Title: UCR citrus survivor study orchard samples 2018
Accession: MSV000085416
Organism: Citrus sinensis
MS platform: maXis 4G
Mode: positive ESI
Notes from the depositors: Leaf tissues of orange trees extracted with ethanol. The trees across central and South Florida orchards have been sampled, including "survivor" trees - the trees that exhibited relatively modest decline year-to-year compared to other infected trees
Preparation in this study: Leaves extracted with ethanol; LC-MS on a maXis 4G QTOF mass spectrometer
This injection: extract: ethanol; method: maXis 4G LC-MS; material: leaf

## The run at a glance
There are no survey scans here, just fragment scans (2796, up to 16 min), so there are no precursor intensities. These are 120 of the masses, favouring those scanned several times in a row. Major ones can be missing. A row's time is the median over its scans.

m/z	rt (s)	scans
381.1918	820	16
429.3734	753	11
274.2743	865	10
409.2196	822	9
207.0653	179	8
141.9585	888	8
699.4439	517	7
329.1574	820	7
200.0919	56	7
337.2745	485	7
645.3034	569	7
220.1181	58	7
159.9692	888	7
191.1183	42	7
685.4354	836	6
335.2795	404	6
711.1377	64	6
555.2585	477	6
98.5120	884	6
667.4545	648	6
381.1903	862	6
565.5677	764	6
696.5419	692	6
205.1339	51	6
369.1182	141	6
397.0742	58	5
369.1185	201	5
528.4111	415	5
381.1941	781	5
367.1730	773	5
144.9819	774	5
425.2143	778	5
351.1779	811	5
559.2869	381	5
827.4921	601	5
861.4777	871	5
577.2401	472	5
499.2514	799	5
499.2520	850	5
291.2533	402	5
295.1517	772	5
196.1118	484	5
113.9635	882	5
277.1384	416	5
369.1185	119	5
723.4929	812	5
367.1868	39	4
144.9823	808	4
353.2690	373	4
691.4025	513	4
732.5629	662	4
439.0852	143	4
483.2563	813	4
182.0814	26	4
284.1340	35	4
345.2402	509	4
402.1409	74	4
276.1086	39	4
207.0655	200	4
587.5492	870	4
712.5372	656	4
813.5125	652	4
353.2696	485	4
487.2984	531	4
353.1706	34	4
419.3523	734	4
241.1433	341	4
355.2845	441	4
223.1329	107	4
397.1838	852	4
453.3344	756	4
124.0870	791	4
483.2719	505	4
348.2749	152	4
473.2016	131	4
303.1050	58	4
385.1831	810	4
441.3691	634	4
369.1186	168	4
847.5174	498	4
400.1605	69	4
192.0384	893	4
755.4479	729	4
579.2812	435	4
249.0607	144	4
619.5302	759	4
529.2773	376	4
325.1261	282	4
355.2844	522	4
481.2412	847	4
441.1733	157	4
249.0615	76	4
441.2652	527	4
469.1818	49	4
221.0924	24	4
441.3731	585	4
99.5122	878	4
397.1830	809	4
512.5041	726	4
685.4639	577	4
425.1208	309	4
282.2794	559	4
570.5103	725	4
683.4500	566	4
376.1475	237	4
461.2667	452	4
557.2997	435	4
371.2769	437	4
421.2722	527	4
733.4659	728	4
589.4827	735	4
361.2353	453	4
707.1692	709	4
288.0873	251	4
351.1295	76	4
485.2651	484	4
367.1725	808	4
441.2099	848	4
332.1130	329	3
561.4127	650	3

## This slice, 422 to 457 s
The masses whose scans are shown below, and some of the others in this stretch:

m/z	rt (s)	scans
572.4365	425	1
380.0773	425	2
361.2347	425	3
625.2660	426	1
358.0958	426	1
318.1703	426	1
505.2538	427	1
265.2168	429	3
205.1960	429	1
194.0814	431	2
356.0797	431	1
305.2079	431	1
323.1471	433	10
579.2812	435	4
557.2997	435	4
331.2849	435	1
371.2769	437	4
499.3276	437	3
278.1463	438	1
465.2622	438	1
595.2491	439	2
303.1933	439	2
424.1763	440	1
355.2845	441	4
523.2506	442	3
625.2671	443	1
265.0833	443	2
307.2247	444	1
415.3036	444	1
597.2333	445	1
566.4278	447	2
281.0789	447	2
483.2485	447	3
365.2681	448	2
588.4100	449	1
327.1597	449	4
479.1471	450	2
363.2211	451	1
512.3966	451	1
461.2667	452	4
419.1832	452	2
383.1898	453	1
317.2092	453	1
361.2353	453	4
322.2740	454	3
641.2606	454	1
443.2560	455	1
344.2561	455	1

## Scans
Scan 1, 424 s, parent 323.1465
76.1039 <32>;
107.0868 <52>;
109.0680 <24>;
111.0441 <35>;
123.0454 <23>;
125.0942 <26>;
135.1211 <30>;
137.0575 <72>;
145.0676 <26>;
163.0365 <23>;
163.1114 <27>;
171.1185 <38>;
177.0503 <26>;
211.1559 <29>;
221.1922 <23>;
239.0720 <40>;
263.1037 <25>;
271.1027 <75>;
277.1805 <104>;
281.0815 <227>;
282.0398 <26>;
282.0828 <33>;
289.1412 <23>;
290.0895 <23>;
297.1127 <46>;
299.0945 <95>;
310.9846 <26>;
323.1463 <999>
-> Ion formula probably C15H24NaO6+. Possibly formed in the source.

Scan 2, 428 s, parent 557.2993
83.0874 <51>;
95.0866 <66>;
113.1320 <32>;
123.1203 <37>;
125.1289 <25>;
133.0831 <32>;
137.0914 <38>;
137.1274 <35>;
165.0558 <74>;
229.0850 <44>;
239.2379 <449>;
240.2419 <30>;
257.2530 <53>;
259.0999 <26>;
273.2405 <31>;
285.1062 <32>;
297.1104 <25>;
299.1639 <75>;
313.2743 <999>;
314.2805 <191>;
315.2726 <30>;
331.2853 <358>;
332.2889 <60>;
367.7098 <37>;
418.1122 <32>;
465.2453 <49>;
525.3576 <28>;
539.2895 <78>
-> Likely formula C25H48O11S ([M+H]+, ion C25H49O11S+). Confidence 0.95. Class: Glycerolipids.
Assigned peaks: 539.2895: C25H47O10S+ | 331.2853: C19H39O4+ | 313.2743: C19H37O3+ | 299.1639: C19H23O3+ | 239.2379: C16H31O+ | 229.0850: C14H13O3+

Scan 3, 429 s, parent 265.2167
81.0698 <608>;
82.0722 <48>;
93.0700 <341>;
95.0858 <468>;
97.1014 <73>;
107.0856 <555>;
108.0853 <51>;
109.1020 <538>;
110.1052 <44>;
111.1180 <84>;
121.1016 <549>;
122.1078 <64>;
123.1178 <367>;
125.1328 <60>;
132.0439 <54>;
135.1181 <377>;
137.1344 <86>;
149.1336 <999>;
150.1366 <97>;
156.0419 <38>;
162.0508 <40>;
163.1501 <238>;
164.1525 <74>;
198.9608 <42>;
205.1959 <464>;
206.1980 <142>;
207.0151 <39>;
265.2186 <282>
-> Ion formula C17H29O2+; adduct and structure open. Confidence 1.00.
Assigned peaks: 265.2186: C17H29O2+ precursor | 205.1959: C15H25+ | 125.1328: C9H17+ | 121.1016: C9H13+ | 109.1020: C8H13+ | 107.0856: C8H11+ | 97.1014: C7H13+ | 95.0858: C7H11+ | 93.0700: C7H9+ | 81.0698: C6H9+

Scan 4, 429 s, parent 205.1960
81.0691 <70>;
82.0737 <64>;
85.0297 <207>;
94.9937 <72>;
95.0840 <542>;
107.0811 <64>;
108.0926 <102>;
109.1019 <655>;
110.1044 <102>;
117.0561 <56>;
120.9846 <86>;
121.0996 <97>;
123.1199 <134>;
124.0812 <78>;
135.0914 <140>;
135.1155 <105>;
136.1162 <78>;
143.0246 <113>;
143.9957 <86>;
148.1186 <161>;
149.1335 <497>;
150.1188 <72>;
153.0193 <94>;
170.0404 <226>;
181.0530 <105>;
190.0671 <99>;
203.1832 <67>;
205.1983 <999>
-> Losses from the precursor: C4H8 to 149.1335. Fragments with one fitting formula: 109.1019 C8H13+, 81.0691 C6H9+.

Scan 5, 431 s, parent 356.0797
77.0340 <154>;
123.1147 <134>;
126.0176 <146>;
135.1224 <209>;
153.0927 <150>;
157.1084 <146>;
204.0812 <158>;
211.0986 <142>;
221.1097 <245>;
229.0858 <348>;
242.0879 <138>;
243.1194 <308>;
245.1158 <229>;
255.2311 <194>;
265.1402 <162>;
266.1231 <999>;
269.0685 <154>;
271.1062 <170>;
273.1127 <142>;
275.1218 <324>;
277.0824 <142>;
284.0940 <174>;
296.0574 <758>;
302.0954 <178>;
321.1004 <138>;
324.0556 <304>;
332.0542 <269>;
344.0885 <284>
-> Losses from the precursor: C2H4O2 to 296.0574.

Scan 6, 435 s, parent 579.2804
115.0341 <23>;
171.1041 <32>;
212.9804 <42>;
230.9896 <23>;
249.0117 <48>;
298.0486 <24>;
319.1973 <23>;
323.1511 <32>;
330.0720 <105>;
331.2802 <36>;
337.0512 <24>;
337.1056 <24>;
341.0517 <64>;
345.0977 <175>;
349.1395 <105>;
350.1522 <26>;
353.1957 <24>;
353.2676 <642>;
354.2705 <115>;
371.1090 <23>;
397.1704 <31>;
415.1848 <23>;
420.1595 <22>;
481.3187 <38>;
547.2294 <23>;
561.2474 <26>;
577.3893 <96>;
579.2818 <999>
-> Elutes with scan 2, and together they fit one molecule, C25H48O11S, as [M+H]+ there and [M+Na]+ here. A weak lead: SQMG 16:0, C25H48O11S, [M+Na]+. A better scan would help confirm this. Confidence 0.69.
Assigned peaks: 579.2818: C25H48NaO11S+ precursor | 397.1704: C16H29O11+ | 345.0977: C13H22NaO7S+ | 341.0517: C9H18NaO10S+ | 323.1511: C14H27O6S+

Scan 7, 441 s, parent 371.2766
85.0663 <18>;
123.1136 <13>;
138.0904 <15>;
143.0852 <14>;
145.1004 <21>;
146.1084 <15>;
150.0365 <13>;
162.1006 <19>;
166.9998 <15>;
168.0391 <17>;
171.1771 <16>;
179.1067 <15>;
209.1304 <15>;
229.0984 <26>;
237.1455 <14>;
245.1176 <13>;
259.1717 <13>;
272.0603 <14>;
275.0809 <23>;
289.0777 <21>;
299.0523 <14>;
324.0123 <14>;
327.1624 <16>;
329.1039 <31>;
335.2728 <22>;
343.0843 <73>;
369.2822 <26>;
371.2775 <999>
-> Fragments with one fitting formula: 145.1004 C11H13+, 143.0852 C11H11+.

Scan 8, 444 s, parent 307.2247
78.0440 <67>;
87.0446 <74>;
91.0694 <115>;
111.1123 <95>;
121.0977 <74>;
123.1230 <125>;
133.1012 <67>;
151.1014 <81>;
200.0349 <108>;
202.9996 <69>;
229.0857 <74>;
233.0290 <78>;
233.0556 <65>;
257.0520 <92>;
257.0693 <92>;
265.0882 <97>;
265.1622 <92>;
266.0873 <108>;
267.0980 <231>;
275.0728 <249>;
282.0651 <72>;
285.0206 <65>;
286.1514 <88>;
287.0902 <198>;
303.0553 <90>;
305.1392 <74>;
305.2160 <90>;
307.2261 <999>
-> Fragments with one fitting formula: 87.0446 C4H7O2+.

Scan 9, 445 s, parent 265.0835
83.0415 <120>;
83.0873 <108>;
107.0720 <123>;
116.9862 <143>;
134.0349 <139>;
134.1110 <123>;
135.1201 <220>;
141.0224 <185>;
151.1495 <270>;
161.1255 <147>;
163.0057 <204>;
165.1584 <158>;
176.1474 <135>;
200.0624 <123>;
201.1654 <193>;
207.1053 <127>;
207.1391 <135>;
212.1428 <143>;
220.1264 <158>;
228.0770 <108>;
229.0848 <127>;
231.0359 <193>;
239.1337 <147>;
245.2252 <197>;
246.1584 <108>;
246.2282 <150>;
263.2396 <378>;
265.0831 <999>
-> Ion formula C15H14NaO3+; adduct and structure open. Another ion of the same compound would help confirm this. Much of the strong signal is not assigned to this ion.

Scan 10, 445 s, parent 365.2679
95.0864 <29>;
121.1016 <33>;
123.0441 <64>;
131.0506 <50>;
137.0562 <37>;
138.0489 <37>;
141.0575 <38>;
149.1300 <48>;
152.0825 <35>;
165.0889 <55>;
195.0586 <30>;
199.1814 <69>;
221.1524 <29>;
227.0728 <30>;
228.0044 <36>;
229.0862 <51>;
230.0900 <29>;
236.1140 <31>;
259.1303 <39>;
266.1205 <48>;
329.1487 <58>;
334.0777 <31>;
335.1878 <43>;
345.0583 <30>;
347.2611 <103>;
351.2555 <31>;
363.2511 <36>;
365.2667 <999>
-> Ion formula probably C22H37O4+. A better scan would help confirm this.

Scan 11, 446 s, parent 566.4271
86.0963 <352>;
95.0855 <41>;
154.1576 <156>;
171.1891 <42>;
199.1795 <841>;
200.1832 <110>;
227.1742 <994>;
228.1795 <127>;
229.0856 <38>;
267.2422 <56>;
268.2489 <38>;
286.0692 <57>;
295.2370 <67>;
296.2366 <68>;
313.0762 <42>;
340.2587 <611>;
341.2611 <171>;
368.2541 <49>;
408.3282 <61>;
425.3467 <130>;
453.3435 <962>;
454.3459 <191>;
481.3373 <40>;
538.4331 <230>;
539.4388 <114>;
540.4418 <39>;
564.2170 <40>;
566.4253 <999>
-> Likely formula C30H55N5O5 ([M+H]+, ion C30H56N5O5+). Confidence 0.96.
Assigned peaks: 566.4253: C30H56N5O5+ precursor | 538.4331: C29H56N5O4+ | 453.3435: C24H45N4O4+ | 425.3467: C23H45N4O3+ | 408.3282: C28H42NO+ | 368.2541: C19H34N3O4+ | 340.2587: C18H34N3O3+ | 296.2366: C21H30N+ | 295.2370: C17H31N2O2+ | 267.2422: C16H31N2O+ | 199.1795: C11H23N2O+ | 95.0855: C7H11+ | 86.0963: C5H12N+
Possible structures for C30H55N5O5 [M+H]+ (probability): 0.19 CC(C)CC1NC(=O)C(CC(C)C)NC(=O)C(CC(C)C)NC(=O)C(CC(C)C)NC(=O)C(CC(C)C)NC1=O | 0.13 Viscumamide, CCC(C)C1NC(=O)C(CC(C)C)NC(=O)C(C(C)CC)NC(=O)C(CC(C)C)NC(=O)C(CC(C)C)NC1=O | 0.07 Clavatustide C, CCC(C)C1NC(=O)C(CC(C)C)NC(=O)C(CC(C)C)NC(=O)C(CC(C)C)NC(=O)C(C(C)CC)NC1=O | 0.07 Cyclo-(L-Ile-Leu-Leu-Leu-Leu), CCC(C)C1NC(=O)C(CC(C)C)NC(=O)C(CC(C)C)NC(=O)C(CC(C)C)NC(=O)C(CC(C)C)NC1=O | 0.54 something else

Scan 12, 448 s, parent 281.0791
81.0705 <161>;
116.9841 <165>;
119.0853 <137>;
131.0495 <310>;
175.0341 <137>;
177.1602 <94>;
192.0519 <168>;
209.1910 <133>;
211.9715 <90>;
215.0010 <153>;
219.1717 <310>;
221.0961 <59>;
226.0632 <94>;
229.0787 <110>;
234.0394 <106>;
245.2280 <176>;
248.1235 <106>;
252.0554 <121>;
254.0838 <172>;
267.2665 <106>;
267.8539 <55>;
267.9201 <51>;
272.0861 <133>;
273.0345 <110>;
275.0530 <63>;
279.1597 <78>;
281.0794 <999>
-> Ion formula probably C15H14NaO4+. Much of the strong signal is not assigned to this ion.

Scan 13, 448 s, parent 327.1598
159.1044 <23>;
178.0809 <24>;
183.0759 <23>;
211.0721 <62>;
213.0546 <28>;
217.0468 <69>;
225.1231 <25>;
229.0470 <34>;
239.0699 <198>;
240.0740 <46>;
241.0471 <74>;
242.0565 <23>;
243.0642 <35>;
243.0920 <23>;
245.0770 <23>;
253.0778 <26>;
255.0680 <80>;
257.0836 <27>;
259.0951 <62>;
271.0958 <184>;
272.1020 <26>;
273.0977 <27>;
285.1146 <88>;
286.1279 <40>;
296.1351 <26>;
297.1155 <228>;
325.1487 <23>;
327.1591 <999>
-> Ion formula C20H23O4+; adduct and structure open. A better scan would help confirm this.

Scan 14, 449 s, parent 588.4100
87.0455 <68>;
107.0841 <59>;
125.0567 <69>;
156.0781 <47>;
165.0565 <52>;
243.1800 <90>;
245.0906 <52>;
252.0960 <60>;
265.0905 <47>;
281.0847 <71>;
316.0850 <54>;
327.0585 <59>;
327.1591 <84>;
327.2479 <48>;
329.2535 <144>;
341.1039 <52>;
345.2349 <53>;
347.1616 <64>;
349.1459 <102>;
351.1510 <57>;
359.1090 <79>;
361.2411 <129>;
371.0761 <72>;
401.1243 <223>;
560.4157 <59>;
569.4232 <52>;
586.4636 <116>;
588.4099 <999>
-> Elutes with scan 11, and the two masses fit one molecule, C30H55N5O5, as [M+H]+ there and [M+Na]+ here. That would make the ion C30H55N5NaO5+.

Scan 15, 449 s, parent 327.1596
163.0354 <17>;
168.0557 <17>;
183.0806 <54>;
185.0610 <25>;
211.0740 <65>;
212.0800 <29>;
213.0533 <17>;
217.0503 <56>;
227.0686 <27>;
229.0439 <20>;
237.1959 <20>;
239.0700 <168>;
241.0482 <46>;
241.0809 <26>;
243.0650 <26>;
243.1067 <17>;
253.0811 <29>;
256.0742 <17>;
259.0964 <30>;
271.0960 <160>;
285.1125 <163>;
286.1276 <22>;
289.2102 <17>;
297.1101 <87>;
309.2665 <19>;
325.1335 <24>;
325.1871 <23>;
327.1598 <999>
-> Likely formula C20H22O4 ([M+H]+, ion C20H23O4+). A better scan would help confirm this. Confidence 0.81.
Assigned peaks: 327.1598: C20H23O4+ precursor | 285.1125: C17H17O4+ | 271.0960: C16H15O4+ | 259.0964: C15H15O4+ | 243.0650: C14H11O4+ | 239.0700: C15H11O3+ | 217.0503: C12H9O4+ | 183.0806: C13H11O+
Possible structures for C20H22O4 [M+H]+ (probability): 0.08 Dentatin, C=CC(C)(C)c1c2c(c(OC)c3ccc(=O)oc13)C=CC(C)(C)O2 | 0.04 C=CC(C)(C)c1c(OC)c2c(c3ccc(=O)oc13)OC(C)(C)C=C2 | 0.88 something else

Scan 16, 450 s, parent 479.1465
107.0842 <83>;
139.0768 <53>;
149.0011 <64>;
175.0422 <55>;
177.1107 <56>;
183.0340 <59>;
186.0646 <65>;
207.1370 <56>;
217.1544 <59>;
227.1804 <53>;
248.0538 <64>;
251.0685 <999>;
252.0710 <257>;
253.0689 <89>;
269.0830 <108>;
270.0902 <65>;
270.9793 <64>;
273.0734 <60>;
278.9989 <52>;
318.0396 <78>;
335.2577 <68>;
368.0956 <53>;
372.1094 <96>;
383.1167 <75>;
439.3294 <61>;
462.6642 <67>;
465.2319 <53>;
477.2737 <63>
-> Ion formula C28H24NaO6+; adduct and structure open. A better scan would help confirm this. Confidence 0.97.
Assigned peaks: 273.0734: C13H14NaO5+ | 253.0689: C10H14NaO6+ | 251.0685: C14H12NaO3+

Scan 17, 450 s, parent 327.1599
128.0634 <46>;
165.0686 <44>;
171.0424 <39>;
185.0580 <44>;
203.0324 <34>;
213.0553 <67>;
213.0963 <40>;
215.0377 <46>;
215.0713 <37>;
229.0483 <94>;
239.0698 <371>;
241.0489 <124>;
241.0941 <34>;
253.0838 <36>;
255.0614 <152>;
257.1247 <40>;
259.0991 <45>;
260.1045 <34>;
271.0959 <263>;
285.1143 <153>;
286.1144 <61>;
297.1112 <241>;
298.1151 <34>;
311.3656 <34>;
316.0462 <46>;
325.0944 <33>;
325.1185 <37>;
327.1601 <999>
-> Likely formula C20H22O4 ([M+H]+, ion C20H23O4+). A better scan would help confirm this. Confidence 0.81.
Assigned peaks: 327.1601: C20H23O4+ precursor | 297.1112: C18H17O4+ | 271.0959: C16H15O4+ | 241.0489: C14H9O4+ | 239.0698: C15H11O3+ | 229.0483: C13H9O4+ | 215.0713: C13H11O3+ | 213.0553: C13H9O3+
Possible structures for C20H22O4 [M+H]+ (probability): 0.08 Dentatin, C=CC(C)(C)c1c2c(c(OC)c3ccc(=O)oc13)C=CC(C)(C)O2 | 0.04 C=CC(C)(C)c1c(OC)c2c(c3ccc(=O)oc13)OC(C)(C)C=C2 | 0.88 something else

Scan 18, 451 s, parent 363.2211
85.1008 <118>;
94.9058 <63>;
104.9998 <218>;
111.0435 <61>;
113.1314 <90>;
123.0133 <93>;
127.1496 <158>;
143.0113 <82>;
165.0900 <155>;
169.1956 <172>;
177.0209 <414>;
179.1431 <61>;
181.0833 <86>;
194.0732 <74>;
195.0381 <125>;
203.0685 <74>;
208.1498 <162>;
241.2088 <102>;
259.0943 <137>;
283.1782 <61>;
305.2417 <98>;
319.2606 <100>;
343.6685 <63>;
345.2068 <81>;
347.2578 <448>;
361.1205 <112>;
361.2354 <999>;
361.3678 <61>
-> Ion formula probably C18H35O5S+. A better scan would help confirm this.

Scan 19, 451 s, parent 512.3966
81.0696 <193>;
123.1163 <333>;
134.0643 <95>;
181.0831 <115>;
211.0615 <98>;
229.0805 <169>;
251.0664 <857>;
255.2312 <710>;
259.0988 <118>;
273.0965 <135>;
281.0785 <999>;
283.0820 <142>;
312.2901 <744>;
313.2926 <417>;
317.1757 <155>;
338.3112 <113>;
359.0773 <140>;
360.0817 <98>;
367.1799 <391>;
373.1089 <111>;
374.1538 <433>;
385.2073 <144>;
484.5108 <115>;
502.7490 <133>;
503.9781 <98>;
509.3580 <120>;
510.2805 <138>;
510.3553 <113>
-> Fragments with one fitting formula: 123.1163 C9H15+, 81.0696 C6H9+.

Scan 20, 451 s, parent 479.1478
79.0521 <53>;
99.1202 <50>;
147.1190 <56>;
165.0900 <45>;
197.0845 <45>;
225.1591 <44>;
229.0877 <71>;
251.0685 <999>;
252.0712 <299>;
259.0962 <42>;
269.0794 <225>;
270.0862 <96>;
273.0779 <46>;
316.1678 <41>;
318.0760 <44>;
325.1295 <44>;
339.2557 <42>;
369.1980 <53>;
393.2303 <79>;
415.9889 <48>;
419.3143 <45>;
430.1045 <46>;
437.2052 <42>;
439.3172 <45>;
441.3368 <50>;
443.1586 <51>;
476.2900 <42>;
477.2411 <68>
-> Ion formula C28H24NaO6+; adduct and structure open. A better scan would help confirm this. Confidence 0.94.
Assigned peaks: 259.0962: C15H15O4+ | 251.0685: C14H12NaO3+ | 165.0900: C10H13O2+

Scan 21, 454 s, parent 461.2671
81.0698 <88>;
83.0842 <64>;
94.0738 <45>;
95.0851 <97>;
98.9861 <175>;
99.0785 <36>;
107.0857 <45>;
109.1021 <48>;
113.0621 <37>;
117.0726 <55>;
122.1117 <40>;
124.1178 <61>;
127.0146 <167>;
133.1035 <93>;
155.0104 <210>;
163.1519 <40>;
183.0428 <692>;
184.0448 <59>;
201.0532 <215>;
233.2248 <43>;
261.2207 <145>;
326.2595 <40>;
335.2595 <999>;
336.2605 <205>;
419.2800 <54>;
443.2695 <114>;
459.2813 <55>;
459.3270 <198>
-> Tentatively CCC=CCC=CCC=CCCCCCCCC(=O)OCC(O)COP(=O)(O)OCC or a related isomer (C23H41O7P, [M+H]+). Confidence 0.52. Class: Glycerophospholipids. A better scan would help confirm this.
Assigned peaks: 335.2595: C21H35O3+ | 261.2207: C18H29O+ | 201.0532: C5H14O6P+ | 155.0104: C3H8O5P+ | 127.0146: C2H8O4P+ | 109.1021: C8H13+ | 107.0857: C8H11+ | 95.0851: C7H11+ | 81.0698: C6H9+
Possible structures for C23H41O7P [M+H]+ (probability): 0.39 CCC=CCC=CCC=CCCCCCCCC(=O)OCC(O)COP(=O)(O)OCC | 0.03 CCC=CCC=CCC=CCCCCCCCC(=O)OC(CO)COP(=O)(O)OCC (in silico) | 0.58 something else

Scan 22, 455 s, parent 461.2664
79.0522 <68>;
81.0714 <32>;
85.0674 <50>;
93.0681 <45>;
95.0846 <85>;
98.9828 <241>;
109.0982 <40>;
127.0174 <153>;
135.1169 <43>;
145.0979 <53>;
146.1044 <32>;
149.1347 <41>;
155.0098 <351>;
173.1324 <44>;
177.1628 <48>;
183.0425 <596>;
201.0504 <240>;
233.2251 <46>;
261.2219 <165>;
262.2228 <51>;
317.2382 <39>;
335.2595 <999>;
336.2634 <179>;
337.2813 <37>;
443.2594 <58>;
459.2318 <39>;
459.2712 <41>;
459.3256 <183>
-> Tentatively CCC=CCC=CCC=CCCCCCCCC(=O)OCC(O)COP(=O)(O)OCC or a related isomer (C23H41O7P, [M+H]+). Confidence 0.52.
Assigned peaks: 335.2595: C21H35O3+ | 261.2219: C18H29O+ | 233.2251: C17H29+ | 183.0425: C5H12O5P+ | 177.1628: C13H21+ | 173.1324: C13H17+ | 155.0098: C3H8O5P+ | 135.1169: C10H15+ | 95.0846: C7H11+
Possible structures for C23H41O7P [M+H]+ (probability): 0.43 CCC=CCC=CCC=CCCCCCCCC(=O)OCC(O)COP(=O)(O)OCC | 0.04 CCC=CCC=CCC=CCCCCCCCC(=O)OC(CO)COP(=O)(O)OCC (in silico) | 0.53 something else

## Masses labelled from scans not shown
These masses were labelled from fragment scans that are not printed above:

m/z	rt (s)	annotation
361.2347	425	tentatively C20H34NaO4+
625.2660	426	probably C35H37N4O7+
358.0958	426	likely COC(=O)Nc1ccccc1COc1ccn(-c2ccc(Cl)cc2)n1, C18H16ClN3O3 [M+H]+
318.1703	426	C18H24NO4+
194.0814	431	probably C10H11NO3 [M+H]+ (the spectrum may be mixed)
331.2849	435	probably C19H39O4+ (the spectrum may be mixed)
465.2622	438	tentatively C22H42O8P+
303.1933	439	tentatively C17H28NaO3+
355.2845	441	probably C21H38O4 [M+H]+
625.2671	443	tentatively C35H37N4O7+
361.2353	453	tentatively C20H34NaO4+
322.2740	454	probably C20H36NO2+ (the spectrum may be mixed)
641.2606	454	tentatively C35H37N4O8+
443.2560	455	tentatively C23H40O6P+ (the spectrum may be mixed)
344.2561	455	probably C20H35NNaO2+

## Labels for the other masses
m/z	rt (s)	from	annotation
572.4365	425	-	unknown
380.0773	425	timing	probably [M+Na]+ of the molecule that gives 358.0958 (likely COC(=O)Nc1ccccc1COc1ccn(-c2ccc(Cl)cc2)n1)
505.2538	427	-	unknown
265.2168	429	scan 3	C17H29O2+
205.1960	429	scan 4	unknown
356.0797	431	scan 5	unknown
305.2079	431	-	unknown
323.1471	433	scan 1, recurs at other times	tentatively C15H24NaO6+ (perhaps background, or a peak's tail)
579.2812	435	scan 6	tentatively SQMG 16:0, C25H48O11S [M+Na]+
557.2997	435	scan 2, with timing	probably [M+H]+ of the molecule that gives 579.2812 (tentatively SQMG 16:0)
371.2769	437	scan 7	unknown
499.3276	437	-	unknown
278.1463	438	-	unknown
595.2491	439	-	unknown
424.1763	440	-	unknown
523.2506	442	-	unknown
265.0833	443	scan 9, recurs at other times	probably C15H14NaO3+ (the spectrum may be mixed) (perhaps background, or a peak's tail)
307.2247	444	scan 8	unknown
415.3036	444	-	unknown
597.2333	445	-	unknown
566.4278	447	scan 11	probably C30H55N5O5 [M+H]+
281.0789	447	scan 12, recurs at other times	tentatively C15H14NaO4+ (the spectrum may be mixed) (perhaps background, or a peak's tail)
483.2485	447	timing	probably [M+Na]+ of the molecule that gives 461.2667 (tentatively CCC=CCC=CCC=CCCCCCCCC(=O)OCC(O)COP(=O)(O)OCC or an isomer)
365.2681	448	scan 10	tentatively C22H37O4+
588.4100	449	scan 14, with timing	probably [M+Na]+ of the molecule that gives 566.4278 (C30H55N5O5)
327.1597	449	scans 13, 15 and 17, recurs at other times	probably C20H22O4 [M+H]+ (perhaps background, or a peak's tail)
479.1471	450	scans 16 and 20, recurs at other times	probably C28H24NaO6+ (perhaps background, or a peak's tail)
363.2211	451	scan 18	tentatively C18H35O5S+
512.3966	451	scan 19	unknown
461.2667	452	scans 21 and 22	tentatively CCC=CCC=CCC=CCCCCCCCC(=O)OCC(O)COP(=O)(O)OCC or an isomer, C23H41O7P [M+H]+
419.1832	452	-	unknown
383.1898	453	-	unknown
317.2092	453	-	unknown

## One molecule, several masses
- At 426 s, 2 masses probably come from one molecule, likely COC(=O)Nc1ccccc1COc1ccn(-c2ccc(Cl)cc2)n1 (C18H16ClN3O3): 358.0958 [M+H]+ and 380.0773 [M+Na]+.
- At 435 s, 2 masses probably come from one molecule, tentatively SQMG 16:0 (C25H48O11S): 579.2812 [M+Na]+ and 557.2997 [M+H]+.
- At 447 s, 2 masses probably come from one molecule, C30H55N5O5: 566.4278 [M+H]+ and 588.4100 [M+Na]+.
- At 452 s, 2 masses probably come from one molecule, tentatively CCC=CCC=CCC=CCCCCCCCC(=O)OCC(O)COP(=O)(O)OCC or an isomer (C23H41O7P): 461.2667 [M+H]+ and 483.2485 [M+Na]+.